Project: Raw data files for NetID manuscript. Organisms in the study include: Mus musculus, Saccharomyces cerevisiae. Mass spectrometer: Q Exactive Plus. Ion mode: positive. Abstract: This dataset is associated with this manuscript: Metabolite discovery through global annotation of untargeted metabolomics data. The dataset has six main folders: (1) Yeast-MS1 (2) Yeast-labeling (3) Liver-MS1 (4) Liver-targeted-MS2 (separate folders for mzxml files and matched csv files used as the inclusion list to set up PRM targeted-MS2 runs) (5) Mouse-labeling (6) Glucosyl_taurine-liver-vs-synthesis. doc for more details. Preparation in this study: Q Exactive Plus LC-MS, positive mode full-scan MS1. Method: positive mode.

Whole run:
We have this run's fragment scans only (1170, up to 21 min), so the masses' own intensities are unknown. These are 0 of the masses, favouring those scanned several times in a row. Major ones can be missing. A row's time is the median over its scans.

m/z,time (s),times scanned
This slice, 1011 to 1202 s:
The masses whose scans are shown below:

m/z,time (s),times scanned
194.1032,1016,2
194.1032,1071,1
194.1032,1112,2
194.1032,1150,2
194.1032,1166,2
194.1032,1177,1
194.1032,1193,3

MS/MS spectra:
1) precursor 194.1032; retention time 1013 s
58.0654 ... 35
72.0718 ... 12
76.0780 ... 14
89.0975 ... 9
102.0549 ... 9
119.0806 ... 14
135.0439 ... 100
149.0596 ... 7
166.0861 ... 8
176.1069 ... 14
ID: Best ion formula, uncertain: C8H12N5O+. The call may need more than this one scan. (p = 0.59).
Assigned peaks:
58.0654 = C3H8N+ (C5H4N4O lost)

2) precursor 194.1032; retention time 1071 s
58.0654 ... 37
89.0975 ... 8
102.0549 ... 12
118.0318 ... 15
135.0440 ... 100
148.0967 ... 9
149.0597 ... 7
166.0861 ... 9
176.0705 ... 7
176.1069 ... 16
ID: Best ion formula, uncertain: C8H12N5O+. The call may need more than this one scan. (p = 0.60).
Assigned peaks:
58.0654 = C3H8N+ (C5H4N4O lost)

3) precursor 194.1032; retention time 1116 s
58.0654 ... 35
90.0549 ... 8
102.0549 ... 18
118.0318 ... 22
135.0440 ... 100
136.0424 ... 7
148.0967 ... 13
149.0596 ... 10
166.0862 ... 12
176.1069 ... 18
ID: Best ion formula, uncertain: C8H12N5O+. The call may need more than this one scan. (p = 0.57).
Assigned peaks:
58.0654 = C3H8N+ (C5H4N4O lost)

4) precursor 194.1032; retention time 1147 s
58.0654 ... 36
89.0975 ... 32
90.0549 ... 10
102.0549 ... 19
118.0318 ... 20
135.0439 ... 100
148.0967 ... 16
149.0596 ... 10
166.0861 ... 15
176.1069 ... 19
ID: Best ion formula, uncertain: C8H12N5O+. The call may need more than this one scan. (p = 0.65).
Assigned peaks:
58.0654 = C3H8N+ (C5H4N4O lost)

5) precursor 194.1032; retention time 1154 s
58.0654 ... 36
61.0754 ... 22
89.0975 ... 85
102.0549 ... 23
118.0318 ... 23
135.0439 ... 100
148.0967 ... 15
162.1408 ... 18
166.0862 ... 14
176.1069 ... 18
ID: Best ion formula, uncertain: C8H12N5O+. The call may need more than this one scan. (p = 0.57).
Assigned peaks:
61.0754 = C2H9N2+ (C6H3N3O lost)
58.0654 = C3H8N+ (C5H4N4O lost)

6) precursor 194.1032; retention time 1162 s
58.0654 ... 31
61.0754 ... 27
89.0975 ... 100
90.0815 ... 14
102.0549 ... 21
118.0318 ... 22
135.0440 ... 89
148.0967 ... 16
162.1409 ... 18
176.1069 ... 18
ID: Best ion formula, uncertain: C8H12N5O+. The call may need more than this one scan. (p = 0.62).
Assigned peaks:
61.0754 = C2H9N2+ (C6H3N3O lost)
58.0654 = C3H8N+ (C5H4N4O lost)

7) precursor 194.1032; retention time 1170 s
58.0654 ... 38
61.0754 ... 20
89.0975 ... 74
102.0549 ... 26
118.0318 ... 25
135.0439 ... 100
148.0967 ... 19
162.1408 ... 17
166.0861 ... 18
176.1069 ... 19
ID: Best ion formula, uncertain: C8H12N5O+. The call may need more than this one scan. (p = 0.61).
Assigned peaks:
61.0754 = C2H9N2+ (C6H3N3O lost)
58.0654 = C3H8N+ (C5H4N4O lost)

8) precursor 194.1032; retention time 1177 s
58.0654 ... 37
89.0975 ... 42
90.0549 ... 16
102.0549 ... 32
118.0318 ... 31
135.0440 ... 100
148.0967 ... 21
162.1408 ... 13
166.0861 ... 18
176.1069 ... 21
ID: Best ion formula, uncertain: C8H12N5O+. The call may need more than this one scan. (p = 0.62).
Assigned peaks:
58.0654 = C3H8N+ (C5H4N4O lost)

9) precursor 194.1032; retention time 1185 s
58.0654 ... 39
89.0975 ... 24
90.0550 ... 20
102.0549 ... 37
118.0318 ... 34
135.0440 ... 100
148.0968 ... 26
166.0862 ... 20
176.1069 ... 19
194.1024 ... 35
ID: Best ion formula, uncertain: C8H12N5O+. The call may need more than this one scan. (p = 0.60).
Assigned peaks:
194.1024 = C8H12N5O+ (precursor)
58.0654 = C3H8N+ (C5H4N4O lost)

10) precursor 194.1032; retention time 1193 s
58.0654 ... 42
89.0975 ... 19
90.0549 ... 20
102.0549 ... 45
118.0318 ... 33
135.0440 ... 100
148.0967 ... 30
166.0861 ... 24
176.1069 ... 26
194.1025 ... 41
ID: Best ion formula, uncertain: C8H12N5O+. The call may need more than this one scan. (p = 0.60).
Assigned peaks:
194.1025 = C8H12N5O+ (precursor)
58.0654 = C3H8N+ (C5H4N4O lost)

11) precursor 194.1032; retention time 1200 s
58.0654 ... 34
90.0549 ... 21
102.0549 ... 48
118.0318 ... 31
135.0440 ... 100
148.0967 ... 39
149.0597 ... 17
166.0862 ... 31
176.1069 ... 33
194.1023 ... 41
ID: Best ion formula, uncertain: C8H12N5O+. The call may need more than this one scan. (p = 0.59).
Assigned peaks:
194.1023 = C8H12N5O+ (precursor)
58.0654 = C3H8N+ (C5H4N4O lost)

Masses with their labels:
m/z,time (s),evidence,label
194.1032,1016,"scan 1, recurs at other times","tentatively C8H12N5O+ (perhaps background, or a peak's tail)"
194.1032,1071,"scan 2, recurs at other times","tentatively C8H12N5O+ (perhaps background, or a peak's tail)"
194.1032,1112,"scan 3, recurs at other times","tentatively C8H12N5O+ (perhaps background, or a peak's tail)"
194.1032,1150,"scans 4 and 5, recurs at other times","tentatively C8H12N5O+ (perhaps background, or a peak's tail)"
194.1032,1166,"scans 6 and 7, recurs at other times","tentatively C8H12N5O+ (perhaps background, or a peak's tail)"
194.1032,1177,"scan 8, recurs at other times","tentatively C8H12N5O+ (perhaps background, or a peak's tail)"
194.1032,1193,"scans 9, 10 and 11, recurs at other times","tentatively C8H12N5O+ (perhaps background, or a peak's tail)"